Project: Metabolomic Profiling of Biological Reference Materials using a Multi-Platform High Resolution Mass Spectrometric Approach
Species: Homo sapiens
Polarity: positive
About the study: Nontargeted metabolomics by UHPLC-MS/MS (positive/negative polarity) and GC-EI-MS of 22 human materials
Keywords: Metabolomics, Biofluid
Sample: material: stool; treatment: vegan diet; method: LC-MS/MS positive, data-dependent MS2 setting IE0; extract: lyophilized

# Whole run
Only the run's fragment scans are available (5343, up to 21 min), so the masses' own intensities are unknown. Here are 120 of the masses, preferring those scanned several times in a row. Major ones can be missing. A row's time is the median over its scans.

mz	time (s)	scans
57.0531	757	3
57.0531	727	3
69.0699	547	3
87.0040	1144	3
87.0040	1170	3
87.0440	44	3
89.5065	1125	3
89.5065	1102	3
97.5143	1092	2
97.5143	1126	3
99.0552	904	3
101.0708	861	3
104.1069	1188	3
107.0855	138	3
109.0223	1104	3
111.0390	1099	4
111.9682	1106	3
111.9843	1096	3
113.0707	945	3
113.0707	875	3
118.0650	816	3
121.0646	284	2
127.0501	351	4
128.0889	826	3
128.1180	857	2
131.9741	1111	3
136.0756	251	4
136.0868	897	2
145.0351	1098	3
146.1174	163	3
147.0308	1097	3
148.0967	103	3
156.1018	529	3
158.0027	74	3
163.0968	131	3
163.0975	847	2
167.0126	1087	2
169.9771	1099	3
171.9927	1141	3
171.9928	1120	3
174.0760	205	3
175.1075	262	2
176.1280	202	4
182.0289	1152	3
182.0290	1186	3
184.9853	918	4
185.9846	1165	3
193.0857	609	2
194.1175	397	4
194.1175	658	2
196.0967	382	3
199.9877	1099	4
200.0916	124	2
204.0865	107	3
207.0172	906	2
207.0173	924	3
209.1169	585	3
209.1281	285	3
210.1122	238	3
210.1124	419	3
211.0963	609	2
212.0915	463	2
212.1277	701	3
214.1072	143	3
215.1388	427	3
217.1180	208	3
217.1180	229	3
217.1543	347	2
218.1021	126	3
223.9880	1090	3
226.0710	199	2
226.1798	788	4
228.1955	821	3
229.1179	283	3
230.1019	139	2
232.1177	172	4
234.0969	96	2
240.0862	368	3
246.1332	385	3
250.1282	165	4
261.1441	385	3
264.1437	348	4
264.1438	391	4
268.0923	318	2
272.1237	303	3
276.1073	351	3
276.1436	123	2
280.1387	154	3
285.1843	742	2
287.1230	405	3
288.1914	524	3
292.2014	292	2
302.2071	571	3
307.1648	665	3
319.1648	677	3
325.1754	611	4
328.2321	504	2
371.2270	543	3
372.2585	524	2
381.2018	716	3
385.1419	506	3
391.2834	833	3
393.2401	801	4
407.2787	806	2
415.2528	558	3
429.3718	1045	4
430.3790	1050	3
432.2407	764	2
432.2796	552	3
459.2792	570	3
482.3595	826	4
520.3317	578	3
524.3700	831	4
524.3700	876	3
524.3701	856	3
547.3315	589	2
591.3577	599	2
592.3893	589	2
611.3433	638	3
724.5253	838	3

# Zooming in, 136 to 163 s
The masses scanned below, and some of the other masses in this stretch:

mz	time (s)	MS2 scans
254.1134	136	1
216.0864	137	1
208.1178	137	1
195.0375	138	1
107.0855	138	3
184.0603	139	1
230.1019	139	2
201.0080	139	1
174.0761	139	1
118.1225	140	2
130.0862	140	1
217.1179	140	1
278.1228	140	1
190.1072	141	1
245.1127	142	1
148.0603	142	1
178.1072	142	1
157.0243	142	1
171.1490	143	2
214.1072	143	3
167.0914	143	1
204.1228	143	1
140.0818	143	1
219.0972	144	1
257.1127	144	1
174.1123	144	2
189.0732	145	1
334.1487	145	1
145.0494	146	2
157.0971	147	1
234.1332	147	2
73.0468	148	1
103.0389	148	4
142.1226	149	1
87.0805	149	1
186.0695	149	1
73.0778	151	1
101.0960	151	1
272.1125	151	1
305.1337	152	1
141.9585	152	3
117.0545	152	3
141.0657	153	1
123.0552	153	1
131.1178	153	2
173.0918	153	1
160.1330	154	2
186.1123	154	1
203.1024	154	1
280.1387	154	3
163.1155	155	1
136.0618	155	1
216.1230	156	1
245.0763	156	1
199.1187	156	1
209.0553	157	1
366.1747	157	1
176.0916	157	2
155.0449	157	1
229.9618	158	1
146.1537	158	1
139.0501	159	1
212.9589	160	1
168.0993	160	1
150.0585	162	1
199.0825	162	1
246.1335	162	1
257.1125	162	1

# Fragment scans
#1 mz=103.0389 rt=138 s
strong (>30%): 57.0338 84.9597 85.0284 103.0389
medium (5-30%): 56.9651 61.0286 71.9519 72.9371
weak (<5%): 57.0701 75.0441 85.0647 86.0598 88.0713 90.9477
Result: C4H7O3+; most likely C4H6O3 as [M+H]+. No structure assigned. Estimated probability 0.99.
Candidates for C4H6O3 [M+H]+, with the chance of each:
- Acetoacetic acid, CC(=O)CC(=O)O, p=0.09
- O=C1CC(O)CO1, p=0.06
- 3,4-dihydroxybut-3-en-2-one, CC(=O)C(O)=CO, p=0.05
- not listed, p=0.80
Peaks:
- 57.0338 = C3H5O+ loss of CH2O2
- 61.0286 = C2H5O2+ loss of C2H2O
- 75.0441 = C3H7O2+ loss of CO
- 85.0284 = C4H5O2+ loss of H2O
- 103.0389 = C4H7O3+ precursor

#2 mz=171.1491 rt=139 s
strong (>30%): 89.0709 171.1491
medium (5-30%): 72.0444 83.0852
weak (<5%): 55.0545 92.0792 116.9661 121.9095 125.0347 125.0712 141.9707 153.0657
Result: C9H19N2O+; most likely C9H18N2O as [M+H]+. No structure assigned. Estimated probability 0.96.
Candidates for C9H18N2O [M+H]+, with the chance of each:
- 3-Cyclohexyl-1,1-dimethylurea, CN(C)C(=O)NC1CCCCC1, p=0.40
- not listed, p=0.60
Peaks:
- 55.0545 = C4H7+
- 72.0444 = C3H6NO+ loss of C6H13N
- 83.0852 = C6H11+ loss of C3H8N2O
- 89.0709 = C3H9N2O+ loss of C6H10
- 171.1491 = C9H19N2O+ precursor

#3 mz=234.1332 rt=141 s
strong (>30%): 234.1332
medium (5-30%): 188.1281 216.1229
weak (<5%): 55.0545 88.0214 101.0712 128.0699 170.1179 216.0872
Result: C10H20NO5+; most likely C10H19NO5 as [M+H]+. No structure assigned. Estimated probability 0.94. Likely class: Carboxylic acids and derivatives.
Candidates for C10H19NO5 [M+H]+, with the chance of each:
- O=C(O)C1CCCN1CC(O)CC(O)CO (in silico), p=0.16
- not listed, p=0.84
Peaks:
- 55.0545 = C4H7+
- 128.0699 = C6H10NO2+
- 170.1179 = C9H16NO2+ loss of CH2O2 + H2O
- 188.1281 = C9H18NO3+ loss of CH2O2
- 216.1229 = C10H18NO4+ loss of H2O
- 234.1332 = C10H20NO5+ precursor

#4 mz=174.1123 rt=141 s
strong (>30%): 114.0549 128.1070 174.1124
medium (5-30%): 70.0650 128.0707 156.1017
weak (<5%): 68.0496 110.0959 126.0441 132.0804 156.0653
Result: C8H16NO3+; most likely C8H15NO3 as [M+H]+. No structure assigned. Estimated probability 0.93.
Peaks:
- 68.0496 = C4H6N+
- 70.0650 = C4H8N+
- 110.0959 = C7H12N+ loss of CH2O2 + H2O
- 114.0549 = C5H8NO2+ loss of C3H8O
- 128.0707 = C6H10NO2+ loss of C2H6O
- 128.1070 = C7H14NO+ loss of CH2O2
- 156.1017 = C8H14NO2+ loss of H2O
- 174.1124 = C8H16NO3+ precursor

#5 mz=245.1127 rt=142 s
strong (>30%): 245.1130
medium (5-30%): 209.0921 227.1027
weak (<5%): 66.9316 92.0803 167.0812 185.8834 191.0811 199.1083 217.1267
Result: Best ion formula, uncertain: C10H17N2O5+. Estimated probability 0.71.
Peaks:
- 167.0812 = C8H11N2O2+ loss of C2H6O3
- 191.0811 = C10H11N2O2+ loss of 3 H2O
- 199.1083 = C9H15N2O3+ loss of CH2O2
- 209.0921 = C10H13N2O3+ loss of 2 H2O
- 227.1027 = C10H15N2O4+ loss of H2O
- 245.1130 = C10H17N2O5+ precursor

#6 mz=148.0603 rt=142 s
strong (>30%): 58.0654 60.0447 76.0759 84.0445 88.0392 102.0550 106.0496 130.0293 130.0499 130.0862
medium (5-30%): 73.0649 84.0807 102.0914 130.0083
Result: The ion is C5H10NO4+. Estimated probability 1.00. Likely class: Carboxylic acids and derivatives. May be an in-source fragment.
Peaks:
- 58.0654 = C3H8N+ loss of C2H2O4
- 60.0447 = C2H6NO+ loss of C3H4O3
- 73.0649 = C4H9O+ loss of CHNO3
- 76.0759 = C3H10NO+ loss of C2O3
- 84.0445 = C4H6NO+ loss of CH2O2 + H2O
- 88.0392 = C3H6NO2+ loss of C2H4O2
- 102.0550 = C4H8NO2+ loss of CH2O2
- 106.0496 = C3H8NO3+ loss of C2H2O
- 130.0499 = C5H8NO3+ loss of H2O

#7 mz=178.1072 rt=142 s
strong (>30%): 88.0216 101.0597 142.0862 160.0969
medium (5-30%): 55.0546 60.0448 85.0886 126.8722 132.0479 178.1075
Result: C7H16NO4+; most likely C7H15NO4 as [M+H]+. No structure assigned. Estimated probability 0.94.
Peaks:
- 55.0546 = C4H7+
- 60.0448 = C2H6NO+
- 101.0597 = C5H9O2+ loss of C2H7NO2
- 142.0862 = C7H12NO2+ loss of 2 H2O
- 160.0969 = C7H14NO3+ loss of H2O
- 178.1075 = C7H16NO4+ precursor

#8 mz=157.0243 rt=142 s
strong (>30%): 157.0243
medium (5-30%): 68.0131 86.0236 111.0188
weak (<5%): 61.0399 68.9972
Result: C5H5N2O4+; most likely C5H4N2O4 as [M+H]+. No structure assigned. Estimated probability 0.99. Likely class: Diazines.
Candidates for C5H4N2O4 [M+H]+, with the chance of each:
- Orotic acid, O=C(O)c1cc(O)nc(O)n1, p=0.36
- 5-hydroxy-6-oxo-1H-pyrimidine-2-carboxylic acid, O=C(O)c1ncc(O)c(=O)[nH]1, p=0.07
- 4,6-dioxo-1H-pyrimidine-2-carboxylic acid, O=C1CC(=O)NC(C(=O)O)=N1 (in silico), p=0.03
- not listed, p=0.54
Peaks:
- 68.0131 = C3H2NO+ loss of C2H3NO3
- 68.9972 = C3HO2+ loss of C2H4N2O2
- 86.0236 = C3H4NO2+ loss of C2HNO2
- 111.0188 = C4H3N2O2+ loss of CH2O2
- 157.0243 = C5H5N2O4+ precursor

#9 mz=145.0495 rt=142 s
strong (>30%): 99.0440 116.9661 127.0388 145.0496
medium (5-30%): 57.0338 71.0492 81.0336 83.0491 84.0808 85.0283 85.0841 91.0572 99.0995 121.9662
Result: The ion is C6H9O4+. Estimated probability 1.00.
Peaks:
- 57.0338 = C3H5O+ loss of C3H4O3
- 71.0492 = C4H7O+ loss of C2H2O3
- 81.0336 = C5H5O+ loss of CH2O2 + H2O
- 83.0491 = C5H7O+ loss of CH2O3
- 85.0283 = C4H5O2+ loss of C2H4O2
- 99.0440 = C5H7O2+ loss of CH2O2
- 127.0388 = C6H7O3+ loss of H2O
- 145.0496 = C6H9O4+ precursor

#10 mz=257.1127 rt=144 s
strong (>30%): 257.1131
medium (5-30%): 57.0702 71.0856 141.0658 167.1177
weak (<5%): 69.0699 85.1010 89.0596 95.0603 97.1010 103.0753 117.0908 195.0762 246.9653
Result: C11H17N2O5+; most likely C11H16N2O5 as [M+H]+. No structure assigned. Estimated probability 0.74.
Peaks:
- 57.0702 = C4H9+
- 69.0699 = C5H9+
- 71.0856 = C5H11+
- 85.1010 = C6H13+
- 89.0596 = C4H9O2+
- 95.0603 = C5H7N2+
- 97.1010 = C7H13+
- 103.0753 = C5H11O2+
- 117.0908 = C6H13O2+
- 141.0658 = C6H9N2O2+
- 167.1177 = C9H15N2O+ loss of C2H2O4
- 195.0762 = C9H11N2O3+ loss of C2H6O2
- 257.1131 = C11H17N2O5+ precursor

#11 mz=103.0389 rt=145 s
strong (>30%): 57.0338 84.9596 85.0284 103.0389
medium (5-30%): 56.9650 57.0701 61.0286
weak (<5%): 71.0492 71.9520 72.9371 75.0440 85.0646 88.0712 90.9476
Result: C4H7O3+; most likely C4H6O3 as [M+H]+. No structure assigned. Estimated probability 0.99.
Candidates for C4H6O3 [M+H]+, with the chance of each:
- Acetoacetic acid, CC(=O)CC(=O)O, p=0.09
- O=C1CC(O)CO1, p=0.06
- 3,4-dihydroxybut-3-en-2-one, CC(=O)C(O)=CO, p=0.05
- not listed, p=0.80
Peaks:
- 57.0338 = C3H5O+ loss of CH2O2
- 61.0286 = C2H5O2+ loss of C2H2O
- 85.0284 = C4H5O2+ loss of H2O
- 103.0389 = C4H7O3+ precursor

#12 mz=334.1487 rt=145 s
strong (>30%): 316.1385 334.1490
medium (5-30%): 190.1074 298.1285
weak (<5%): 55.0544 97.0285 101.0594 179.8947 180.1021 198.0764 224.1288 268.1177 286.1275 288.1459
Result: Formula only (level 4): C14H23NO8, [M+H]+.
Peaks:
- 97.0285 = C5H5O2+
- 190.1074 = C8H16NO4+
- 298.1285 = C14H20NO6+ loss of 2 H2O
- 316.1385 = C14H22NO7+ loss of H2O
- 334.1490 = C14H24NO8+ precursor

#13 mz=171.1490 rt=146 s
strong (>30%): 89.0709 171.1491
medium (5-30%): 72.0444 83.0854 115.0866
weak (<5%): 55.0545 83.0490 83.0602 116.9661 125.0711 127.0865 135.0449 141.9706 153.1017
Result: C9H19N2O+; most likely C9H18N2O as [M+H]+. No structure assigned. Estimated probability 0.94.
Candidates for C9H18N2O [M+H]+, with the chance of each:
- 3-Cyclohexyl-1,1-dimethylurea, CN(C)C(=O)NC1CCCCC1, p=0.19
- not listed, p=0.81
Peaks:
- 55.0545 = C4H7+
- 72.0444 = C3H6NO+ loss of C6H13N
- 83.0854 = C6H11+ loss of C3H8N2O
- 89.0709 = C3H9N2O+ loss of C6H10
- 115.0866 = C5H11N2O+ loss of C4H8
- 127.0865 = C6H11N2O+ loss of C3H8
- 171.1491 = C9H19N2O+ precursor

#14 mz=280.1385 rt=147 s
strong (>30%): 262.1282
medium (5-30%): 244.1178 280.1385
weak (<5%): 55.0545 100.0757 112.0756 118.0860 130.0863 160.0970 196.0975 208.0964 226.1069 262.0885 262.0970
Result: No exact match. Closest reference: a known compound, CC(CO)NC(C=O)C(O)C(O)C(O)CO ([M+H]+ 238.1285), shifted by +42.0106 (+C2H2O). (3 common, 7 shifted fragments) That gives C11H21NO7 ([M+H]+). Treat the relationship as a lead only.
Peaks:
- 100.0757 = C5H10NO+
- 112.0756 = C6H10NO+
- 118.0860 = C5H12NO2+
- 130.0863 = C6H12NO2+
- 160.0970 = C7H14NO3+
- 196.0975 = C10H14NO3+
- 208.0964 = C11H14NO3+
- 226.1069 = C11H16NO4+ loss of 3 H2O
- 244.1178 = C11H18NO5+ loss of 2 H2O
- 262.1282 = C11H20NO6+ loss of H2O
- 280.1385 = C11H22NO7+ precursor

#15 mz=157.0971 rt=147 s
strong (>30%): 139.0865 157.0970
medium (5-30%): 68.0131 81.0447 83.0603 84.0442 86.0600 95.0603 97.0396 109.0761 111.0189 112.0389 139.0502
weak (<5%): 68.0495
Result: C7H13N2O2+; most likely C7H12N2O2 as [M+H]+. No structure assigned. Estimated probability 0.95.
Peaks:
- 68.0131 = C3H2NO+ loss of C4H11NO
- 68.0495 = C4H6N+ loss of C3H7NO2
- 81.0447 = C4H5N2+ loss of C3H8O2
- 83.0603 = C4H7N2+ loss of C3H6O2
- 84.0442 = C4H6NO+ loss of C3H7NO
- 86.0600 = C4H8NO+ loss of C3H5NO
- 95.0603 = C5H7N2+ loss of C2H6O2
- 97.0396 = C4H5N2O+ loss of C3H8O
- 109.0761 = C6H9N2+ loss of CH4O2
- 112.0389 = C5H6NO2+ loss of C2H7N
- 139.0865 = C7H11N2O+ loss of H2O
- 157.0970 = C7H13N2O2+ precursor

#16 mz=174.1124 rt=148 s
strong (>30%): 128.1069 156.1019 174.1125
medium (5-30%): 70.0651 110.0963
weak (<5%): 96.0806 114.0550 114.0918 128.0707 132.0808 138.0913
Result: C8H16NO3+; most likely C8H15NO3 as [M+H]+. No structure assigned. Estimated probability 0.90. Likely class: Carboxylic acids and derivatives.
Peaks:
- 70.0651 = C4H8N+
- 110.0963 = C7H12N+ loss of CH2O2 + H2O
- 114.0550 = C5H8NO2+ loss of C3H8O
- 128.0707 = C6H10NO2+ loss of C2H6O
- 128.1069 = C7H14NO+ loss of CH2O2
- 156.1019 = C8H14NO2+ loss of H2O
- 174.1125 = C8H16NO3+ precursor

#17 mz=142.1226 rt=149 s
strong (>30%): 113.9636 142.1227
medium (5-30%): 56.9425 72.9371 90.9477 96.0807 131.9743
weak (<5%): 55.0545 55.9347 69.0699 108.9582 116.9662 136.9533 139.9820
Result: Likely inorganic or metal-containing ion. Estimated probability 0.80.

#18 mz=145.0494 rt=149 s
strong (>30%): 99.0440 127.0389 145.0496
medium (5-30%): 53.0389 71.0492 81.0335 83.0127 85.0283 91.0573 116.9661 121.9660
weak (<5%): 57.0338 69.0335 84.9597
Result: The ion is C6H9O4+. Estimated probability 1.00.
Peaks:
- 53.0389 = C4H5+ loss of C2H4O4
- 57.0338 = C3H5O+ loss of C3H4O3
- 71.0492 = C4H7O+ loss of C2H2O3
- 81.0335 = C5H5O+ loss of CH2O2 + H2O
- 83.0127 = C4H3O2+ loss of C2H6O2
- 85.0283 = C4H5O2+ loss of C2H4O2
- 99.0440 = C5H7O2+ loss of CH2O2
- 127.0389 = C6H7O3+ loss of H2O
- 145.0496 = C6H9O4+ precursor

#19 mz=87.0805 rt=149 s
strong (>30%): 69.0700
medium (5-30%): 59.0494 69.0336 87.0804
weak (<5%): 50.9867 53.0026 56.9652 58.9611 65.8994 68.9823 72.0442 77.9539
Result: C5H11O+; most likely C5H10O as [M+H]+. No structure assigned. Estimated probability 0.92. Likely class: Organooxygen compounds.
Candidates for C5H10O [M+H]+, with the chance of each:
- 2-methyl-3-buten-2-ol, C=CC(C)(C)O, p=0.27
- Cyclopentanol, OC1CCCC1, p=0.08
- 2-Pentanone, CCCC(C)=O, p=0.03
- Isovaleraldehyde, CC(C)CC=O, p=0.03
- 2-methylbutanal, CCC(C)C=O, p=0.03
- not listed, p=0.56
Peaks:
- 59.0494 = C3H7O+ loss of C2H4
- 69.0700 = C5H9+ loss of H2O
- 87.0804 = C5H11O+ precursor

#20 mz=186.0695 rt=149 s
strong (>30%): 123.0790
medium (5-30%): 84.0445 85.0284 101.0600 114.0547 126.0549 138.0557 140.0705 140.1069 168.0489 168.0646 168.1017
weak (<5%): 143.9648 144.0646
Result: Small ions: 84.0445 C4H6NO+. No confident formula. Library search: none.

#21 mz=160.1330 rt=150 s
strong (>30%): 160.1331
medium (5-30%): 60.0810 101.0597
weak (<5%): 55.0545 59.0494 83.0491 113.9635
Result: The ion is C8H18NO2+. Estimated probability 1.00.
Peaks:
- 55.0545 = C4H7+
- 60.0810 = C3H10N+
- 83.0491 = C5H7O+
- 101.0597 = C5H9O2+ loss of C3H9N
- 160.1331 = C8H18NO2+ precursor

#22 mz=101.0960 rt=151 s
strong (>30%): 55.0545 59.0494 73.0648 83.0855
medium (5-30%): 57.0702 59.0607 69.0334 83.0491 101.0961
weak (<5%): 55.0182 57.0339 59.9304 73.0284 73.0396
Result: C6H13O+; most likely C6H12O as [M+H]+. No structure assigned. Estimated probability 0.79.
Peaks:
- 55.0545 = C4H7+ loss of C2H6O
- 57.0702 = C4H9+ loss of C2H4O
- 59.0494 = C3H7O+ loss of C3H6
- 73.0648 = C4H9O+ loss of C2H4
- 83.0855 = C6H11+ loss of H2O
- 101.0961 = C6H13O+ precursor

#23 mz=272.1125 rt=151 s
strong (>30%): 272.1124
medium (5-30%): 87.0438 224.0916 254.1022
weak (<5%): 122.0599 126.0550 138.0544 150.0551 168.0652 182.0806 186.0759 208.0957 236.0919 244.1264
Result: Best ion formula, uncertain: C12H18NO6+. Estimated probability 0.71.
Peaks:
- 87.0438 = C4H7O2+
- 122.0599 = C7H8NO+
- 126.0550 = C6H8NO2+
- 138.0544 = C7H8NO2+
- 150.0551 = C8H8NO2+
- 168.0652 = C8H10NO3+
- 182.0806 = C9H12NO3+ loss of C3H6O3
- 186.0759 = C8H12NO4+ loss of C4H6O2
- 224.0916 = C11H14NO4+ loss of CH4O2
- 236.0919 = C12H14NO4+ loss of 2 H2O
- 254.1022 = C12H16NO5+ loss of H2O
- 272.1124 = C12H18NO6+ precursor

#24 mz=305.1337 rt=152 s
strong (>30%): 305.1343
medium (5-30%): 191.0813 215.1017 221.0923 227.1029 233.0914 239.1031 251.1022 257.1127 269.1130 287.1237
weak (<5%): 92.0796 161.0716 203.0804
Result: C12H21N2O7+; most likely C12H20N2O7 as [M+H]+. No structure assigned. Estimated probability 0.98. Likely class: Diazines.
Peaks:
- 161.0716 = C9H9N2O+
- 191.0813 = C10H11N2O2+
- 215.1017 = C9H15N2O4+ loss of C3H6O3
- 221.0923 = C11H13N2O3+
- 227.1029 = C10H15N2O4+ loss of C2H6O3
- 233.0914 = C12H13N2O3+
- 239.1031 = C11H15N2O4+
- 251.1022 = C12H15N2O4+ loss of 3 H2O
- 257.1127 = C11H17N2O5+ loss of CH4O2
- 269.1130 = C12H17N2O5+ loss of 2 H2O
- 287.1237 = C12H19N2O6+ loss of H2O
- 305.1343 = C12H21N2O7+ precursor

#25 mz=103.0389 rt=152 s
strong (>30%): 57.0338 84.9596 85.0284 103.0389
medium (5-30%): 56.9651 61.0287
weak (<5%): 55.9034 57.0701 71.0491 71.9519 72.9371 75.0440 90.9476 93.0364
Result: C4H7O3+; most likely C4H6O3 as [M+H]+. No structure assigned. Estimated probability 0.99.
Candidates for C4H6O3 [M+H]+, with the chance of each:
- Acetoacetic acid, CC(=O)CC(=O)O, p=0.09
- O=C1CC(O)CO1, p=0.06
- 3,4-dihydroxybut-3-en-2-one, CC(=O)C(O)=CO, p=0.05
- not listed, p=0.80
Peaks:
- 57.0338 = C3H5O+ loss of CH2O2
- 61.0287 = C2H5O2+ loss of C2H2O
- 85.0284 = C4H5O2+ loss of H2O
- 103.0389 = C4H7O3+ precursor

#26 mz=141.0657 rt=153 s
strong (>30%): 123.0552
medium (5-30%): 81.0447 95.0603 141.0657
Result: Tentatively imidazole propionate, O=C(O)CCc1c[nH]cn1 (C6H8N2O2, [M+H]+). Estimated probability 0.53. Likely class: Azoles.
Candidates for C6H8N2O2 [M+H]+, with the chance of each:
- imidazole propionate, O=C(O)CCc1c[nH]cn1, p=0.53
- 2-(1,2-dihydropyrazin-2-yl)acetic acid, O=C(O)CC1C=NC=CN1, p=0.05
- not listed, p=0.42
Peaks:
- 81.0447 = C4H5N2+ loss of C2H4O2
- 95.0603 = C5H7N2+ loss of CH2O2
- 123.0552 = C6H7N2O+ loss of H2O
- 141.0657 = C6H9N2O2+ precursor

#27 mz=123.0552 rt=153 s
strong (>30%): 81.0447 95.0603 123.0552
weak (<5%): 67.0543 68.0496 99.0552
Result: Comes out with scan 26, and together they fit one molecule, C6H8N2O2, as [M+H]+ there and [M+H-H2O]+ here. So this ion is probably C6H7N2O+.
Peaks:
- 81.0447 = C4H5N2+ loss of C2H2O
- 95.0603 = C5H7N2+ loss of CO
- 123.0552 = C6H7N2O+ precursor

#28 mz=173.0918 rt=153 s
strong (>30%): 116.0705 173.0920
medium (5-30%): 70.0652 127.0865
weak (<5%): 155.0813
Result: Glycyl-L-proline, NCC(=O)N1CCCC1C(=O)O or a close isomer (C7H12N2O3, [M+H]+). Estimated probability 0.90. Likely class: Carboxylic acids and derivatives.
Peaks:
- 70.0652 = C4H8N+
- 116.0705 = C5H10NO2+ loss of C2H3NO
- 127.0865 = C6H11N2O+ loss of CH2O2
- 173.0920 = C7H13N2O3+ precursor

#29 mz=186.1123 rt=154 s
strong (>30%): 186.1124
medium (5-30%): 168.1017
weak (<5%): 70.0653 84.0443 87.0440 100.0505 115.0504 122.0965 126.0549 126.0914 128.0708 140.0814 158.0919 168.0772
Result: C9H16NO3+; most likely C9H15NO3 as [M+H]+. No structure assigned. Estimated probability 0.94.
Candidates for C9H15NO3 [M+H]+, with the chance of each:
- CC1(O)CN2CCCC2C1C(=O)O, p=0.15
- Ecgonine, CN1C2CCC1C(C(=O)O)C(O)C2, p=0.11
- Otonecine, CN1CC=C(CO)C(=O)C(O)CC1, p=0.06
- prima-1, O=C1C2CCN(CC2)C1(CO)CO, p=0.04
- not listed, p=0.64
Peaks:
- 70.0653 = C4H8N+
- 84.0443 = C4H6NO+
- 87.0440 = C4H7O2+ loss of C5H9NO
- 122.0965 = C8H12N+ loss of CH2O2 + H2O
- 126.0549 = C6H8NO2+ loss of C3H8O
- 126.0914 = C7H12NO+ loss of C2H4O2
- 128.0708 = C6H10NO2+ loss of C3H6O
- 168.0772 = C9H12O3+•
- 168.1017 = C9H14NO2+ loss of H2O
- 186.1124 = C9H16NO3+ precursor

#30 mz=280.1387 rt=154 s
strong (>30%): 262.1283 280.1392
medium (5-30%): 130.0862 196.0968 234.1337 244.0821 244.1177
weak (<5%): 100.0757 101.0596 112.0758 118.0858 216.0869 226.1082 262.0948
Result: Level 3: related to the [M+H]+ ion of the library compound, CC(CO)NC(C=O)C(O)C(O)C(O)CO, with +C2H2O (+42.0106 Da). 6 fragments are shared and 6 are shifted. So [M+H]+ of C11H21NO7. The scaffold is a hypothesis.
Peaks:
- 100.0757 = C5H10NO+
- 112.0758 = C6H10NO+
- 118.0858 = C5H12NO2+
- 130.0862 = C6H12NO2+
- 196.0968 = C10H14NO3+
- 226.1082 = C11H16NO4+ loss of 3 H2O
- 244.1177 = C11H18NO5+ loss of 2 H2O
- 262.1283 = C11H20NO6+ loss of H2O
- 280.1392 = C11H22NO7+ precursor

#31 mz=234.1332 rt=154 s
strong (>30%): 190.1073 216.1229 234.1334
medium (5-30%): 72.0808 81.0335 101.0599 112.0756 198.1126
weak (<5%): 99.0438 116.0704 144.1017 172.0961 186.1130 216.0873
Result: C10H20NO5+; most likely C10H19NO5 as [M+H]+. No structure assigned. Estimated probability 0.96.
Peaks:
- 72.0808 = C4H10N+
- 81.0335 = C5H5O+
- 99.0438 = C5H7O2+
- 101.0599 = C5H9O2+
- 112.0756 = C6H10NO+
- 116.0704 = C5H10NO2+
- 172.0961 = C8H14NO3+ loss of C2H6O2
- 186.1130 = C9H16NO3+ loss of CH4O2
- 190.1073 = C8H16NO4+ loss of C2H4O
- 198.1126 = C10H16NO3+ loss of 2 H2O
- 216.1229 = C10H18NO4+ loss of H2O
- 234.1334 = C10H20NO5+ precursor

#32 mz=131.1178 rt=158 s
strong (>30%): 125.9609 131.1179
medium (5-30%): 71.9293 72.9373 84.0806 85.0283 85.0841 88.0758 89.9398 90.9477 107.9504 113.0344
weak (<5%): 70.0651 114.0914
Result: The ion is C6H15N2O+. Much of the strong signal is not assigned to this ion.

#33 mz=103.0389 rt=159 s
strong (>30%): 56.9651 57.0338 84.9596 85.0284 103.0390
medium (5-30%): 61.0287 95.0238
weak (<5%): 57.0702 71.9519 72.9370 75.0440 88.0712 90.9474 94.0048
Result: C4H7O3+; most likely C4H6O3 as [M+H]+. No structure assigned. Estimated probability 0.98.
Candidates for C4H6O3 [M+H]+, with the chance of each:
- Acetoacetic acid, CC(=O)CC(=O)O, p=0.09
- O=C1CC(O)CO1, p=0.06
- 3,4-dihydroxybut-3-en-2-one, CC(=O)C(O)=CO, p=0.05
- not listed, p=0.80
Peaks:
- 57.0338 = C3H5O+ loss of CH2O2
- 61.0287 = C2H5O2+ loss of C2H2O
- 85.0284 = C4H5O2+ loss of H2O
- 103.0390 = C4H7O3+ precursor

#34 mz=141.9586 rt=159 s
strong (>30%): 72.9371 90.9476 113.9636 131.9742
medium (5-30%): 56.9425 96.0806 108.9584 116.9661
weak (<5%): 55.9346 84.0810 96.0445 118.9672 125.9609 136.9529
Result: Likely inorganic or metal-containing ion. Estimated probability 0.80.

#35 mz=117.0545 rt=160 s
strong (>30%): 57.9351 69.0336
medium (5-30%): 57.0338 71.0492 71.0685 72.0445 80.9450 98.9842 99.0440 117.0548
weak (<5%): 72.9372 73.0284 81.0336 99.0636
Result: C5H9O3+; most likely C5H8O3 as [M+H]+. No structure assigned. Estimated probability 0.88.
Peaks:
- 57.0338 = C3H5O+ loss of C2H4O2
- 69.0336 = C4H5O+ loss of CH4O2
- 71.0492 = C4H7O+ loss of CH2O2
- 73.0284 = C3H5O2+ loss of C2H4O
- 81.0336 = C5H5O+ loss of 2 H2O
- 99.0440 = C5H7O2+ loss of H2O
- 117.0548 = C5H9O3+ precursor

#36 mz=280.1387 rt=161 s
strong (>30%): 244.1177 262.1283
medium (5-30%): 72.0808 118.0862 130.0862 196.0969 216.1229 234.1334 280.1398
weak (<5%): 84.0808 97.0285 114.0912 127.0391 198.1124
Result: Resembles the [M+H]+ spectrum of a known compound (CC(C)CC(NC(C=O)C(O)C(O)C(O)CO)C(=O)O, m/z 294.1547); the precursor differs by -CH2. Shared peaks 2, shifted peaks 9. Ion C11H22NO7+, neutral C11H21NO7. Probably one CH2 fewer (demethylated form or lower homolog); the site is not known. The link is tentative.
Peaks:
- 72.0808 = C4H10N+
- 97.0285 = C5H5O2+
- 114.0912 = C6H12NO+
- 118.0862 = C5H12NO2+
- 127.0391 = C6H7O3+
- 196.0969 = C10H14NO3+
- 198.1124 = C10H16NO3+
- 216.1229 = C10H18NO4+ loss of CH2O2 + H2O
- 234.1334 = C10H20NO5+ loss of CH2O2
- 244.1177 = C11H18NO5+ loss of 2 H2O
- 262.1283 = C11H20NO6+ loss of H2O
- 280.1398 = C11H22NO7+ precursor

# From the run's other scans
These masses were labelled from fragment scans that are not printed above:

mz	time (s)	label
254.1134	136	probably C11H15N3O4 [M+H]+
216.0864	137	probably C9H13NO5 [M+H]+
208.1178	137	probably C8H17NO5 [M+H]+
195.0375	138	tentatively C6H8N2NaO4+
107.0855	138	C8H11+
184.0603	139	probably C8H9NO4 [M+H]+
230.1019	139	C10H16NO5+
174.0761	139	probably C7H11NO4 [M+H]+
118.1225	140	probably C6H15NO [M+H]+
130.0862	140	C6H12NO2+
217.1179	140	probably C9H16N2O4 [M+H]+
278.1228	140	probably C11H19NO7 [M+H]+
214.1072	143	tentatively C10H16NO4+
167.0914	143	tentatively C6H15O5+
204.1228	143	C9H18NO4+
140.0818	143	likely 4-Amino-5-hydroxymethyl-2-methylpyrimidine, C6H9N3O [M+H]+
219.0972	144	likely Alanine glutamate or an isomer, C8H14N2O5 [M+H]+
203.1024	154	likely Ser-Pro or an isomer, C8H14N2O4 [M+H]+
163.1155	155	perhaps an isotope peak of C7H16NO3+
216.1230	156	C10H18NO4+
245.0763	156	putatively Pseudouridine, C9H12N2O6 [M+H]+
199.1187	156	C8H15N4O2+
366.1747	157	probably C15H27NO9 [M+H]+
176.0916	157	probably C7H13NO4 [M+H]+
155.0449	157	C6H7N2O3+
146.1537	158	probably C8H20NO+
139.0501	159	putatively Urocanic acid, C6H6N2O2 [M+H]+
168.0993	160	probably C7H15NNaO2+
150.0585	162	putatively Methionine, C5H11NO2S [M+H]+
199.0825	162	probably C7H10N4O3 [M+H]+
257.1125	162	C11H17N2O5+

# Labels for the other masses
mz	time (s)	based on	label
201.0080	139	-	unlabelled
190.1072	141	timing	probably [M+H-H2O]+ of the molecule that gives 208.1178 (C8H17NO5)
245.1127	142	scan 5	tentatively C10H17N2O5+
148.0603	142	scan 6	C5H10NO4+
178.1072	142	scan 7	probably C7H15NO4 [M+H]+
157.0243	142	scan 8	probably C5H4N2O4 [M+H]+
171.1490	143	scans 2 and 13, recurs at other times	probably C9H18N2O [M+H]+ (perhaps background, or a peak's tail)
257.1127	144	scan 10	probably C11H16N2O5 [M+H]+
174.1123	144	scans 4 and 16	probably C8H15NO3 [M+H]+
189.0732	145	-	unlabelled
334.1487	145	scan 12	probably C14H23NO8 [M+H]+
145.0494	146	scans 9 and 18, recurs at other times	C6H9O4+ (perhaps background, or a peak's tail)
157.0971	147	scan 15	probably C7H12N2O2 [M+H]+
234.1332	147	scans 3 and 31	probably C10H19NO5 [M+H]+
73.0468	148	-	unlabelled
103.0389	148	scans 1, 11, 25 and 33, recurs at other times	probably C4H6O3 [M+H]+ (perhaps background, or a peak's tail)
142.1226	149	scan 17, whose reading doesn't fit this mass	unlabelled
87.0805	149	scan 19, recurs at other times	probably C5H10O [M+H]+ (perhaps background, or a peak's tail)
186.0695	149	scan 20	unlabelled
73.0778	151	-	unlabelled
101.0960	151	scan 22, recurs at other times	probably C6H12O [M+H]+ (perhaps background, or a peak's tail)
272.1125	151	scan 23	tentatively C12H18NO6+
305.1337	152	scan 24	probably C12H20N2O7 [M+H]+
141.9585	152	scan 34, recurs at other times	probably an inorganic or metal-containing ion (perhaps background, or a peak's tail)
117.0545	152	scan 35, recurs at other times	probably C5H8O3 [M+H]+ (perhaps background, or a peak's tail)
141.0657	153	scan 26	tentatively imidazole propionate, C6H8N2O2 [M+H]+
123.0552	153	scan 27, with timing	probably [M+H-H2O]+ of the molecule that gives 141.0657 (tentatively imidazole propionate)
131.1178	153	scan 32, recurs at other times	probably C6H15N2O+ (the spectrum may be mixed) (perhaps background, or a peak's tail)
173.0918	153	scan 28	Glycyl-L-proline or an isomer, C7H12N2O3 [M+H]+
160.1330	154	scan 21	C8H18NO2+
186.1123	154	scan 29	probably C9H15NO3 [M+H]+
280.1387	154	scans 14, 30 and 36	probably C11H21NO7 [M+H]+
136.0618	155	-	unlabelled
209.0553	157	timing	probably [M+H-2H2O]+ of the molecule that gives 245.0763 (putatively Pseudouridine)
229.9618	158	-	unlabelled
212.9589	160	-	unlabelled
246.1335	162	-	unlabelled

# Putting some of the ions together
- At 137 s, 2 masses probably come from one molecule, C8H17NO5: 208.1178 [M+H]+ and 190.1072 [M+H-H2O]+.
- At 153 s, 2 masses probably come from one molecule, tentatively imidazole propionate (C6H8N2O2): 141.0657 [M+H]+ and 123.0552 [M+H-H2O]+.
- At 156 s, 2 masses probably come from one molecule, putatively Pseudouridine (C9H12N2O6): 245.0763 [M+H]+ and 209.0553 [M+H-2H2O]+.